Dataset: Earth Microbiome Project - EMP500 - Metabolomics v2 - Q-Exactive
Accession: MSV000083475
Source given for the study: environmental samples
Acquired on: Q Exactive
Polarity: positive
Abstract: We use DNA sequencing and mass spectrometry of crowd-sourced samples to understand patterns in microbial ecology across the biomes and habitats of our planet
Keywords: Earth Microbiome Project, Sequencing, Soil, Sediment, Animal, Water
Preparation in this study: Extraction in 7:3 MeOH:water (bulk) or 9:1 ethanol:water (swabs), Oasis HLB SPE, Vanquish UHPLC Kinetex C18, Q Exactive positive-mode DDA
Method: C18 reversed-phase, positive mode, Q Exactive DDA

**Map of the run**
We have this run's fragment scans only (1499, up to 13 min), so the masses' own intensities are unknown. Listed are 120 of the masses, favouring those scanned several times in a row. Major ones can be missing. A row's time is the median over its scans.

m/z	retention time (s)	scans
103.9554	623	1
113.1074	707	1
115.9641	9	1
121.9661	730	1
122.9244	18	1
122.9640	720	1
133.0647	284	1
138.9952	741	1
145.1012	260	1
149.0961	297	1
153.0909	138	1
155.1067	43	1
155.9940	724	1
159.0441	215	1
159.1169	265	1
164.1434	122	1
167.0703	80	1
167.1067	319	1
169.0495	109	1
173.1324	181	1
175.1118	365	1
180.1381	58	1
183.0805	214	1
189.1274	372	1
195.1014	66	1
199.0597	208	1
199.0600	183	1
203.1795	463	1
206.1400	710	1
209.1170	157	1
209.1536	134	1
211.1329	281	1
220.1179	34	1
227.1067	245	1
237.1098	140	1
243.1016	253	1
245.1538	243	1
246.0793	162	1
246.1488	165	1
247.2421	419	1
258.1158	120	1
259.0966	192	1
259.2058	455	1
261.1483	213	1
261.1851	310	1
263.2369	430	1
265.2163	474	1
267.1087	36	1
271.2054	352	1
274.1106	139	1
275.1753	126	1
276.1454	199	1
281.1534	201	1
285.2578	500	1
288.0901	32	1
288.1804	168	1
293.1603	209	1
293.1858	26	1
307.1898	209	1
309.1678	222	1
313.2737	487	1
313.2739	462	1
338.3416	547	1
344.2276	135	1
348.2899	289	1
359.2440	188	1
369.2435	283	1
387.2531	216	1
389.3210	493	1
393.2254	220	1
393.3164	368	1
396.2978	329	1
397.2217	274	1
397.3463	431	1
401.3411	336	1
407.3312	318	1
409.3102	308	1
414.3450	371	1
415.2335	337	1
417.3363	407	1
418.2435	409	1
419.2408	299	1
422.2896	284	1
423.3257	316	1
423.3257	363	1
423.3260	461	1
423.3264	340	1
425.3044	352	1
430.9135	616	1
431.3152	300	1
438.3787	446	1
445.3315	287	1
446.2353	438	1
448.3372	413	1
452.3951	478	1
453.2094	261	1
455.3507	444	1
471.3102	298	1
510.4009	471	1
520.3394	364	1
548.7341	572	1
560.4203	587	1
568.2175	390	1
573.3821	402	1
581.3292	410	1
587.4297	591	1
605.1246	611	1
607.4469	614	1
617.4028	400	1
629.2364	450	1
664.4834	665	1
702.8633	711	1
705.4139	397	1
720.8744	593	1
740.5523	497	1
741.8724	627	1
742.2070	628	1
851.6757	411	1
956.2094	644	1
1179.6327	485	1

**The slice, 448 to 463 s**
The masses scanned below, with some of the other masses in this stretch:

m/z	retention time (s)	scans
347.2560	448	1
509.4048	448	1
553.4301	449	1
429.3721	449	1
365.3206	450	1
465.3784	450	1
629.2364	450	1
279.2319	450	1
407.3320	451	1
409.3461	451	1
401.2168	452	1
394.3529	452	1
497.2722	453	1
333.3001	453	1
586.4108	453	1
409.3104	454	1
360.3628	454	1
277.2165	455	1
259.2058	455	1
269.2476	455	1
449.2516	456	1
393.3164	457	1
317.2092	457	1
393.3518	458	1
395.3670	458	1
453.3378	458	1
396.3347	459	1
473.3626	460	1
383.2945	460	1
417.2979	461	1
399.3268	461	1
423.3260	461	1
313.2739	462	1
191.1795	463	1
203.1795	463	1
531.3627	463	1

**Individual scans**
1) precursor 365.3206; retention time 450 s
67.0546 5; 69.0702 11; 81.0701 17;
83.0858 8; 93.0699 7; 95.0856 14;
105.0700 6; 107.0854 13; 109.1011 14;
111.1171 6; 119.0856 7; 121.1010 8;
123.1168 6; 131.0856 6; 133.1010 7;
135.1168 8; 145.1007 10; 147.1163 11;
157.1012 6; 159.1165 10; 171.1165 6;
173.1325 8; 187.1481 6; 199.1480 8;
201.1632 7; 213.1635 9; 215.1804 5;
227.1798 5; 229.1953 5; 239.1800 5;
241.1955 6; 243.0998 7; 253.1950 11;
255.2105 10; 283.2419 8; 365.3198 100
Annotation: The ion is C27H41+. Likely class: Steroids and steroid derivatives.
Fragment ions: 67.0546 C5H7+; 69.0702 C5H9+; 81.0701 C6H9+; 83.0858 C6H11+; 93.0699 C7H9+; 95.0856 C7H11+; 105.0700 C8H9+; 107.0854 C8H11+; 109.1011 C8H13+; 111.1171 C8H15+; 119.0856 C9H11+; 123.1168 C9H15+; 131.0856 C10H11+; 157.1012 C12H13+; 159.1165 C12H15+; 171.1165 C13H15+; 173.1325 C13H17+; 187.1481 C14H19+; 199.1480 C15H19+; 201.1632 C15H21+; 213.1635 C16H21+; 227.1798 C17H23+; 229.1953 C17H25+; 239.1800 C18H23+; 241.1955 C18H25+; 253.1950 C19H25+; 255.2105 C19H27+; 283.2419 C21H31+ (loss of C6H10); 365.3198 C27H41+ (precursor)

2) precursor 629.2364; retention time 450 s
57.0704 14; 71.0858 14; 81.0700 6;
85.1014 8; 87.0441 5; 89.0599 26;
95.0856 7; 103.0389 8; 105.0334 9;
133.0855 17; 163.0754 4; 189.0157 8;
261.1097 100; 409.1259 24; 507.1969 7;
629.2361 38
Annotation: Ion C34H38NaO10+, likely [M+Na]+ of C34H38O10; structure open.
Fragment ions: 57.0704 C4H9+; 71.0858 C5H11+; 81.0700 C6H9+; 85.1014 C6H13+; 87.0441 C4H7O2+; 95.0856 C7H11+; 103.0389 C4H7O3+; 105.0334 C7H5O+; 163.0754 C10H11O2+; 189.0157 C8H6NaO4+; 261.1097 C13H18NaO4+; 409.1259 C21H22NaO7+; 629.2361 C34H38NaO10+ (precursor)

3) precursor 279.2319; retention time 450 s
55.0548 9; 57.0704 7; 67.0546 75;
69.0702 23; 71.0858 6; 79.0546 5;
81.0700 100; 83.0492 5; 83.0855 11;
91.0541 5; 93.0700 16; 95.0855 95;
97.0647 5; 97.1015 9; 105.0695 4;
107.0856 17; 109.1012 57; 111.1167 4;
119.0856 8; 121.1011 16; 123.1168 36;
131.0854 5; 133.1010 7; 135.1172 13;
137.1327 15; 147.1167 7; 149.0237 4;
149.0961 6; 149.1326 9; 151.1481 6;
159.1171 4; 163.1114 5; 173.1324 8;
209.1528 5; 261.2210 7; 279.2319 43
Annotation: The ion is C18H31O2+. Likely class: Fatty Acyls. May be an in-source fragment.
Fragment ions: 55.0548 C4H7+; 57.0704 C4H9+; 67.0546 C5H7+; 69.0702 C5H9+; 71.0858 C5H11+; 79.0546 C6H7+; 81.0700 C6H9+; 83.0492 C5H7O+; 83.0855 C6H11+; 91.0541 C7H7+; 93.0700 C7H9+; 95.0855 C7H11+; 97.0647 C6H9O+; 97.1015 C7H13+; 105.0695 C8H9+; 107.0856 C8H11+; 109.1012 C8H13+; 111.1167 C8H15+; 119.0856 C9H11+; 123.1168 C9H15+; 131.0854 C10H11+; 137.1327 C10H17+; 149.0961 C10H13O+; 149.1326 C11H17+; 151.1481 C11H19+; 163.1114 C11H15O+; 209.1528 C13H21O2+ (loss of C5H10); 261.2210 C18H29O+ (loss of H2O); 279.2319 C18H31O2+ (precursor)

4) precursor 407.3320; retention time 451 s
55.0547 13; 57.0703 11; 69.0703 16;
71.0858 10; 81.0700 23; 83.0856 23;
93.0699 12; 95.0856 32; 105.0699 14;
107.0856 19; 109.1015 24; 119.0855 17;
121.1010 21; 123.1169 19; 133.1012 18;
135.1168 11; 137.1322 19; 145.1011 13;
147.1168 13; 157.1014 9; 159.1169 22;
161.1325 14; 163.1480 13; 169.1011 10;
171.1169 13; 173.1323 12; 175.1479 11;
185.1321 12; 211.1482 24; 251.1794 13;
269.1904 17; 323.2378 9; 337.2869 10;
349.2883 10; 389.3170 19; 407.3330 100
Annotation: Best ion formula, uncertain: C29H43O+. Another ion of the same compound would help confirm this.
Fragment ions: 55.0547 C4H7+; 57.0703 C4H9+; 69.0703 C5H9+; 71.0858 C5H11+; 81.0700 C6H9+; 83.0856 C6H11+; 93.0699 C7H9+; 95.0856 C7H11+; 105.0699 C8H9+; 107.0856 C8H11+; 109.1015 C8H13+; 119.0855 C9H11+; 123.1169 C9H15+; 137.1322 C10H17+; 157.1014 C12H13+; 159.1169 C12H15+; 161.1325 C12H17+; 163.1480 C12H19+; 169.1011 C13H13+; 171.1169 C13H15+; 173.1323 C13H17+; 175.1479 C13H19+; 185.1321 C14H17+; 211.1482 C16H19+; 251.1794 C19H23+; 269.1904 C19H25O+; 323.2378 C23H31O+ (loss of C6H12); 349.2883 C26H37+ (loss of C3H6O); 407.3330 C29H43O+ (precursor)

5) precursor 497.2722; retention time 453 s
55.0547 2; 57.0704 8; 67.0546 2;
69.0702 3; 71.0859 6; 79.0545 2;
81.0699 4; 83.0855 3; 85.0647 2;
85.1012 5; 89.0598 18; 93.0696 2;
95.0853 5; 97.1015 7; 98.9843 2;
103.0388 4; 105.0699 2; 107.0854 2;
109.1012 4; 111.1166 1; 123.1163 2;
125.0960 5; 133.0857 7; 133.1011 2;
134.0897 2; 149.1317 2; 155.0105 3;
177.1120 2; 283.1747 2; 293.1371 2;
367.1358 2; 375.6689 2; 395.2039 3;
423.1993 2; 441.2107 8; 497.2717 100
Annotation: Ion C24H42NaO9+, likely [M+Na]+ of C24H42O9; structure open. A better scan would help confirm this.
Fragment ions: 55.0547 C4H7+; 57.0704 C4H9+; 67.0546 C5H7+; 69.0702 C5H9+; 71.0859 C5H11+; 79.0545 C6H7+; 81.0699 C6H9+; 83.0855 C6H11+; 85.0647 C5H9O+; 85.1012 C6H13+; 89.0598 C4H9O2+; 93.0696 C7H9+; 95.0853 C7H11+; 97.1015 C7H13+; 103.0388 C4H7O3+; 105.0699 C8H9+; 107.0854 C8H11+; 109.1012 C8H13+; 111.1166 C8H15+; 123.1163 C9H15+; 125.0960 C8H13O+; 149.1317 C11H17+; 177.1120 C8H17O4+; 283.1747 C12H27O7+; 367.1358 C16H24NaO8+; 395.2039 C19H32NaO7+; 423.1993 C20H32NaO8+ (loss of C4H10O); 441.2107 C20H34NaO9+ (loss of C4H8); 497.2717 C24H42NaO9+ (precursor)

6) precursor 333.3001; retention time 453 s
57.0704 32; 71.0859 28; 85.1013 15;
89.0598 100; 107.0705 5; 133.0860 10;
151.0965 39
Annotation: [M+H]+ of C19H40O4; a weak lead is 2-[2-(2-tridecoxyethoxy)ethoxy]ethanol, CCCCCCCCCCCCCOCCOCCOCCO or something close to it. Likely class: Organooxygen compounds.
Fragment ions: 57.0704 C4H9+; 71.0859 C5H11+; 85.1013 C6H13+; 107.0705 C4H11O3+; 151.0965 C6H15O4+

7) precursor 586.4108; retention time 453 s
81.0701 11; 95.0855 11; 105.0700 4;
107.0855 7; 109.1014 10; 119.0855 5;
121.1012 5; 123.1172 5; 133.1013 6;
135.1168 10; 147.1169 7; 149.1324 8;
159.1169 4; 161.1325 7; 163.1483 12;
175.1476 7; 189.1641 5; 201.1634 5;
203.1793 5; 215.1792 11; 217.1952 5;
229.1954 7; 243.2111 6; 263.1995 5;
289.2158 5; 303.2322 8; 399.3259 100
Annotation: Best ion formula, uncertain: C35H56NO6+.
Fragment ions: 81.0701 C6H9+; 95.0855 C7H11+; 105.0700 C8H9+; 107.0855 C8H11+; 109.1014 C8H13+; 119.0855 C9H11+; 123.1172 C9H15+; 149.1324 C11H17+; 159.1169 C12H15+; 161.1325 C12H17+; 163.1483 C12H19+; 175.1476 C13H19+; 189.1641 C14H21+; 201.1634 C15H21+; 203.1793 C15H23+; 215.1792 C16H23+; 217.1952 C16H25+; 229.1954 C17H25+; 243.2111 C18H27+; 263.1995 C17H27O2+; 289.2158 C19H29O2+; 303.2322 C20H31O2+; 399.3259 C27H43O2+

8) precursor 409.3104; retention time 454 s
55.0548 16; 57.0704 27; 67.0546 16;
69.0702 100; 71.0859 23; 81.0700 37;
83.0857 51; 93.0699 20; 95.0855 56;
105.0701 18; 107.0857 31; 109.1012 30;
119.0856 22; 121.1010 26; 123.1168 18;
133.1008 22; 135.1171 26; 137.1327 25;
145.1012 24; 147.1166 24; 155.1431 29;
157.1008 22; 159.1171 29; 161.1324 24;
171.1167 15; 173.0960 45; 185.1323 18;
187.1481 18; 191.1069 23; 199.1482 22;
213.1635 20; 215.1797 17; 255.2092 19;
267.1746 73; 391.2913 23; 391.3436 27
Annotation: The ion is C28H41O2+.
Fragment ions: 55.0548 C4H7+; 57.0704 C4H9+; 67.0546 C5H7+; 69.0702 C5H9+; 71.0859 C5H11+; 81.0700 C6H9+; 83.0857 C6H11+; 93.0699 C7H9+; 95.0855 C7H11+; 105.0701 C8H9+; 107.0857 C8H11+; 109.1012 C8H13+; 119.0856 C9H11+; 123.1168 C9H15+; 137.1327 C10H17+; 155.1431 C10H19O+; 157.1008 C12H13+; 159.1171 C12H15+; 161.1324 C12H17+; 171.1167 C13H15+; 173.0960 C12H13O+; 185.1323 C14H17+; 187.1481 C14H19+; 191.1069 C12H15O2+; 199.1482 C15H19+; 213.1635 C16H21+; 215.1797 C16H23+; 267.1746 C19H23O+

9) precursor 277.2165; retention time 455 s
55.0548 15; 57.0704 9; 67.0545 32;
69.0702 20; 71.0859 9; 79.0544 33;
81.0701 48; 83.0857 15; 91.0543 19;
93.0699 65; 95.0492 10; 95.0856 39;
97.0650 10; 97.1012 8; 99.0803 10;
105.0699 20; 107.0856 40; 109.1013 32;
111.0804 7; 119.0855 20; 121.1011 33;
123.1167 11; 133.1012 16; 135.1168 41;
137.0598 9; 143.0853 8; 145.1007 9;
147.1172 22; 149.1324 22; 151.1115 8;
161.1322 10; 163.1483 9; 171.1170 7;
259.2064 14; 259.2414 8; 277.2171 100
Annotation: The ion is C18H29O2+.
Fragment ions: 55.0548 C4H7+; 57.0704 C4H9+; 67.0545 C5H7+; 69.0702 C5H9+; 71.0859 C5H11+; 79.0544 C6H7+; 81.0701 C6H9+; 83.0857 C6H11+; 91.0543 C7H7+; 93.0699 C7H9+; 95.0492 C6H7O+; 95.0856 C7H11+; 97.0650 C6H9O+; 97.1012 C7H13+; 99.0803 C6H11O+; 105.0699 C8H9+; 107.0856 C8H11+; 109.1013 C8H13+; 111.0804 C7H11O+; 119.0855 C9H11+; 123.1167 C9H15+; 137.0598 C8H9O2+; 143.0853 C11H11+; 149.1324 C11H17+; 151.1115 C10H15O+; 161.1322 C12H17+; 163.1483 C12H19+; 259.2064 C18H27O+ (loss of H2O); 277.2171 C18H29O2+ (precursor)

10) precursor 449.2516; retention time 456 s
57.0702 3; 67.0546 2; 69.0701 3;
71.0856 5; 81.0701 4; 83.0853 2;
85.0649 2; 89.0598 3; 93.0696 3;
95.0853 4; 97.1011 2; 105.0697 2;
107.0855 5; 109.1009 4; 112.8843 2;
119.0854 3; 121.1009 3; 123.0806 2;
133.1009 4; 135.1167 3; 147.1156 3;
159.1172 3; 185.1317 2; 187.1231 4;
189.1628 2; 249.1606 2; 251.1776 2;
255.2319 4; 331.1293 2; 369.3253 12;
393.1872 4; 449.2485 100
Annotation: Best ion formula, uncertain: C23H38NaO7+. A better scan would help confirm this.
Fragment ions: 57.0702 C4H9+; 67.0546 C5H7+; 69.0701 C5H9+; 71.0856 C5H11+; 81.0701 C6H9+; 83.0853 C6H11+; 85.0649 C5H9O+; 89.0598 C4H9O2+; 93.0696 C7H9+; 95.0853 C7H11+; 97.1011 C7H13+; 105.0697 C8H9+; 107.0855 C8H11+; 109.1009 C8H13+; 119.0854 C9H11+; 123.0806 C8H11O+; 159.1172 C12H15+; 185.1317 C14H17+; 189.1628 C14H21+; 255.2319 C16H31O2+; 393.1872 C19H30NaO7+ (loss of C4H8); 449.2485 C23H38NaO7+ (precursor)

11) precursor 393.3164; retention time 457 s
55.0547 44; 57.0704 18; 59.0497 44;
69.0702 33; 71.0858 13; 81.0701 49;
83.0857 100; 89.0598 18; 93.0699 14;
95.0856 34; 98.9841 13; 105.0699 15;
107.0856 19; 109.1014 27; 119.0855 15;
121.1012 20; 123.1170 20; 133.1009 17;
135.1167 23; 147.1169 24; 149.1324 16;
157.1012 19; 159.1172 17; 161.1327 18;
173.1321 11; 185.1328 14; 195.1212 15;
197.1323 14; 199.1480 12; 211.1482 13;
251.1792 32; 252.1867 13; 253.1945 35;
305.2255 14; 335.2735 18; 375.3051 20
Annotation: Losses from the precursor: H2O to 375.3051. Fragments with one fitting formula: 173.1321 C13H17+, 161.1327 C12H17+, 159.1172 C12H15+, 157.1012 C12H13+, 149.1324 C11H17+, 123.1170 C9H15+, 119.0855 C9H11+, 109.1014 C8H13+, 107.0856 C8H11+, 105.0699 C8H9+, 95.0856 C7H11+, 93.0699 C7H9+, 89.0598 C4H9O2+, 83.0857 C6H11+, 81.0701 C6H9+, 71.0858 C5H11+, 69.0702 C5H9+, 57.0704 C4H9+. Possible markers: 89.0598 (polyethylene glycol unit).

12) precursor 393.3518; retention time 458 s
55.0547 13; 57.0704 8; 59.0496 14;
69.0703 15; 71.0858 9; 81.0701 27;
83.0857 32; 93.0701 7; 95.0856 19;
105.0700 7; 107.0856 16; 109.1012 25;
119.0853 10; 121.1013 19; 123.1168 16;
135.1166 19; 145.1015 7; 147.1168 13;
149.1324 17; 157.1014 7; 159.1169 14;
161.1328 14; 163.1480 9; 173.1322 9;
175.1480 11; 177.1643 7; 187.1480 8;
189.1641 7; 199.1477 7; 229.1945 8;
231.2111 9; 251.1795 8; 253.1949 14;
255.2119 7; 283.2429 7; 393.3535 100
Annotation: Best ion formula, uncertain: C29H45+.
Fragment ions: 55.0547 C4H7+; 57.0704 C4H9+; 69.0703 C5H9+; 71.0858 C5H11+; 81.0701 C6H9+; 83.0857 C6H11+; 93.0701 C7H9+; 95.0856 C7H11+; 105.0700 C8H9+; 107.0856 C8H11+; 109.1012 C8H13+; 119.0853 C9H11+; 123.1168 C9H15+; 149.1324 C11H17+; 157.1014 C12H13+; 159.1169 C12H15+; 161.1328 C12H17+; 163.1480 C12H19+; 173.1322 C13H17+; 175.1480 C13H19+; 177.1643 C13H21+; 187.1480 C14H19+; 189.1641 C14H21+; 199.1477 C15H19+; 229.1945 C17H25+; 231.2111 C17H27+; 251.1795 C19H23+; 253.1949 C19H25+; 283.2429 C21H31+; 393.3535 C29H45+ (precursor)

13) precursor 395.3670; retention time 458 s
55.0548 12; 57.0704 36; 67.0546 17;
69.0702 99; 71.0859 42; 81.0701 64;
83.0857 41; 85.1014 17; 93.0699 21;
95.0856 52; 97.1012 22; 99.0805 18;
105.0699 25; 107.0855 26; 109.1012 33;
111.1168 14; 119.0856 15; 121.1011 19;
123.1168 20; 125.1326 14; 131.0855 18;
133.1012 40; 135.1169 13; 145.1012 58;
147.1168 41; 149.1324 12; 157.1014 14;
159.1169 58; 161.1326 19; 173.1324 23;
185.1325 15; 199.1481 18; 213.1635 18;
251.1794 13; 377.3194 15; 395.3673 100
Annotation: Ion C29H47+, likely [M+H-2H2O]+ of C29H50O2; structure open. Likely class: Steroids and steroid derivatives.
Fragment ions: 55.0548 C4H7+; 57.0704 C4H9+; 67.0546 C5H7+; 69.0702 C5H9+; 71.0859 C5H11+; 81.0701 C6H9+; 83.0857 C6H11+; 85.1014 C6H13+; 93.0699 C7H9+; 95.0856 C7H11+; 97.1012 C7H13+; 105.0699 C8H9+; 107.0855 C8H11+; 109.1012 C8H13+; 111.1168 C8H15+; 119.0856 C9H11+; 123.1168 C9H15+; 125.1326 C9H17+; 131.0855 C10H11+; 149.1324 C11H17+; 157.1014 C12H13+; 159.1169 C12H15+; 161.1326 C12H17+; 173.1324 C13H17+; 185.1325 C14H17+; 199.1481 C15H19+; 213.1635 C16H21+; 395.3673 C29H47+ (precursor)

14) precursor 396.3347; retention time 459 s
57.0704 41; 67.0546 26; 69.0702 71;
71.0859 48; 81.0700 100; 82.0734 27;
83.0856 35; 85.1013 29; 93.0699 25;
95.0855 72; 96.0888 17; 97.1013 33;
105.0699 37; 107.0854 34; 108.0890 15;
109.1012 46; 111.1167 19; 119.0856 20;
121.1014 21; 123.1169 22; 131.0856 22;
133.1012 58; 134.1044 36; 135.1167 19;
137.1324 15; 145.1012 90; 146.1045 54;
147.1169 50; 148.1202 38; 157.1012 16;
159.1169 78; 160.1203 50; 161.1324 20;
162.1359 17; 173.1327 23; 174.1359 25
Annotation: The ion is C28H43O+. Likely class: Steroids and steroid derivatives. What was isolated is the M+1 isotope of that ion.

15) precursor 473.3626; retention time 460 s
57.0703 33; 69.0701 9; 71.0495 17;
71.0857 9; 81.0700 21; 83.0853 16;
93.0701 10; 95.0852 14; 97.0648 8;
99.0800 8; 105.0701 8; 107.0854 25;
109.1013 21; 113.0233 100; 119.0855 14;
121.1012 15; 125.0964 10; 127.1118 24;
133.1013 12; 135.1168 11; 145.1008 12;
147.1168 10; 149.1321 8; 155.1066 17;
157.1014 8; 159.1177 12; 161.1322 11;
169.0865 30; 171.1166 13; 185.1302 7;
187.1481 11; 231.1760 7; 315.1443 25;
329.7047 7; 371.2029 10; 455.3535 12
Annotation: Ion C30H49O4+, likely [M+H]+ of C30H48O4; structure open.
Fragment ions: 57.0703 C4H9+; 69.0701 C5H9+; 71.0495 C4H7O+; 71.0857 C5H11+; 81.0700 C6H9+; 83.0853 C6H11+; 93.0701 C7H9+; 95.0852 C7H11+; 97.0648 C6H9O+; 99.0800 C6H11O+; 105.0701 C8H9+; 107.0854 C8H11+; 109.1013 C8H13+; 113.0233 C5H5O3+; 119.0855 C9H11+; 125.0964 C8H13O+; 127.1118 C8H15O+; 149.1321 C11H17+; 155.1066 C9H15O2+; 157.1014 C12H13+; 159.1177 C12H15+; 161.1322 C12H17+; 169.0865 C9H13O3+; 171.1166 C13H15+; 187.1481 C14H19+

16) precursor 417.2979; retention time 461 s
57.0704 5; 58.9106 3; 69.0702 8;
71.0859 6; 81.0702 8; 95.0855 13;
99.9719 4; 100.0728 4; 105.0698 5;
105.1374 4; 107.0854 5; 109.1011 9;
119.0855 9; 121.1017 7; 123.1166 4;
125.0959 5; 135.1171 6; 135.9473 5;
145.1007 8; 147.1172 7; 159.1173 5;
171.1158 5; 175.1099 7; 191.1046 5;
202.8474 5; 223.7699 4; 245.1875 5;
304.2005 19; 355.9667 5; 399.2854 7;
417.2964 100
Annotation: Best ion formula, uncertain: C24H42NaO4+. Another ion of the same compound would help confirm this.
Fragment ions: 57.0704 C4H9+; 69.0702 C5H9+; 71.0859 C5H11+; 81.0702 C6H9+; 95.0855 C7H11+; 105.0698 C8H9+; 107.0854 C8H11+; 109.1011 C8H13+; 119.0855 C9H11+; 123.1166 C9H15+; 125.0959 C8H13O+; 159.1173 C12H15+; 171.1158 C13H15+; 175.1099 C10H16NaO+; 191.1046 C10H16NaO2+; 245.1875 C15H26NaO+; 417.2964 C24H42NaO4+ (precursor)

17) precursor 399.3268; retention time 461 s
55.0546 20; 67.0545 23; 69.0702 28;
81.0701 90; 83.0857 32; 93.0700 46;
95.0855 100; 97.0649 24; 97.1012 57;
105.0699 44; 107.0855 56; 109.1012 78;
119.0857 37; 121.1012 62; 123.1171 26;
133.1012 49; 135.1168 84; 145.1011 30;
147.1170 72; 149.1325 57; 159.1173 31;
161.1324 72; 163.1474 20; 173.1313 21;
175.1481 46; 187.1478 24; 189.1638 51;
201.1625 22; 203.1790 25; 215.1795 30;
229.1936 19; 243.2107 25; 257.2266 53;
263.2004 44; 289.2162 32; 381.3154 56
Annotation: Ion C27H43O2+, likely [M+H-2H2O]+ of C27H46O4; structure open. Likely class: Steroids and steroid derivatives.
Fragment ions: 55.0546 C4H7+; 67.0545 C5H7+; 69.0702 C5H9+; 81.0701 C6H9+; 83.0857 C6H11+; 93.0700 C7H9+; 95.0855 C7H11+; 97.0649 C6H9O+; 97.1012 C7H13+; 105.0699 C8H9+; 107.0855 C8H11+; 109.1012 C8H13+; 119.0857 C9H11+; 123.1171 C9H15+; 149.1325 C11H17+; 159.1173 C12H15+; 161.1324 C12H17+; 163.1474 C12H19+; 175.1481 C13H19+; 187.1478 C14H19+; 189.1638 C14H21+; 203.1790 C15H23+; 215.1795 C16H23+; 243.2107 C18H27+; 257.2266 C19H29+; 263.2004 C17H27O2+; 289.2162 C19H29O2+; 381.3154 C27H41O+ (loss of H2O)
Possible structures (probability): 3beta,7beta-Dihydroxy-5beta-cholestan-26-oic acid, CC(CCCC(C)C1CCC2C3C(O)CC4CC(O)CCC4(C)C3CCC12C)C(=O)O as [M+H-2H2O]+ 21%; 3-hydroxy-5-cholestenoic acid, CC(CCCC(C)C1CCC2C3CC=C4CC(O)CCC4(C)C3CCC12C)C(=O)O as [M+H-H2O]+ 20%; not listed 59%

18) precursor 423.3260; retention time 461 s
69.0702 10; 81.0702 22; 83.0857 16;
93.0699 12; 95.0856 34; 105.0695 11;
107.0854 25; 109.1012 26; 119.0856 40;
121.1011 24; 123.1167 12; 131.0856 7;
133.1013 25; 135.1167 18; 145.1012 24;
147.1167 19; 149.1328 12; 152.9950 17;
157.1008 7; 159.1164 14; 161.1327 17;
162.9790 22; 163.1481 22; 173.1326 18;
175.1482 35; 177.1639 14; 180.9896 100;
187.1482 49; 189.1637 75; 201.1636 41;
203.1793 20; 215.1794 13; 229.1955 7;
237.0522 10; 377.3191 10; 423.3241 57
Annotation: The ion is C29H43O2+. Likely class: Prenol lipids.
Fragment ions: 69.0702 C5H9+; 81.0702 C6H9+; 83.0857 C6H11+; 93.0699 C7H9+; 95.0856 C7H11+; 105.0695 C8H9+; 107.0854 C8H11+; 109.1012 C8H13+; 119.0856 C9H11+; 123.1167 C9H15+; 131.0856 C10H11+; 149.1328 C11H17+; 157.1008 C12H13+; 159.1164 C12H15+; 161.1327 C12H17+; 163.1481 C12H19+; 173.1326 C13H17+; 175.1482 C13H19+; 177.1639 C13H21+; 187.1482 C14H19+; 189.1637 C14H21+; 201.1636 C15H21+; 203.1793 C15H23+; 215.1794 C16H23+; 229.1955 C17H25+; 377.3191 C28H41+ (loss of CH2O2); 423.3241 C29H43O2+ (precursor)

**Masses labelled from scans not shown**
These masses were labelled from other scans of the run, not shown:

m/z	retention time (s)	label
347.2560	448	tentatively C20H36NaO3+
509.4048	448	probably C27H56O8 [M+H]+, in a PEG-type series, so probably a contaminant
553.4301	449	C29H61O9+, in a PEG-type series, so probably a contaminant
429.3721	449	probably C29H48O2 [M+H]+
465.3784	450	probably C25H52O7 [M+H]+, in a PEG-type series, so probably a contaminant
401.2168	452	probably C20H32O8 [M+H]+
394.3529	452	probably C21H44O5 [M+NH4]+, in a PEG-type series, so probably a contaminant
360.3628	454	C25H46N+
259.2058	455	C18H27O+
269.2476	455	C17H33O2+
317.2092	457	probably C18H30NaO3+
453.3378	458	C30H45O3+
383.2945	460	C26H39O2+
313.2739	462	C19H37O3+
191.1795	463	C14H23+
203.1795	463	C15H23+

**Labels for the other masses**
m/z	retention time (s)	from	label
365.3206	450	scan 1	C27H41+
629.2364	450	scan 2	probably C34H38O10 [M+Na]+
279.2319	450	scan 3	C18H31O2+
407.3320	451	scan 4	tentatively C29H43O+
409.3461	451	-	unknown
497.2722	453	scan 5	probably C24H42O9 [M+Na]+
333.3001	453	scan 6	tentatively 2-[2-(2-tridecoxyethoxy)ethoxy]ethanol or an isomer, C19H40O4 [M+H]+, usually a lab contaminant
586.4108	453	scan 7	tentatively C35H56NO6+
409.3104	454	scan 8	C28H41O2+
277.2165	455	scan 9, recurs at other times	C18H29O2+ (perhaps background, or a peak's tail)
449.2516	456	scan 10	tentatively C23H38NaO7+
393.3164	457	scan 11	unknown
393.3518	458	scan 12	tentatively C29H45+
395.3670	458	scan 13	probably C29H50O2 [M+H-2H2O]+
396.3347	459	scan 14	perhaps an isotope peak of C28H43O+
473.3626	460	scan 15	probably C30H48O4 [M+H]+
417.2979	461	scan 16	tentatively C24H42NaO4+
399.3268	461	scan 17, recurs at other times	probably C27H46O4 [M+H-2H2O]+ (perhaps background, or a peak's tail)
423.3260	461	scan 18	C29H43O2+
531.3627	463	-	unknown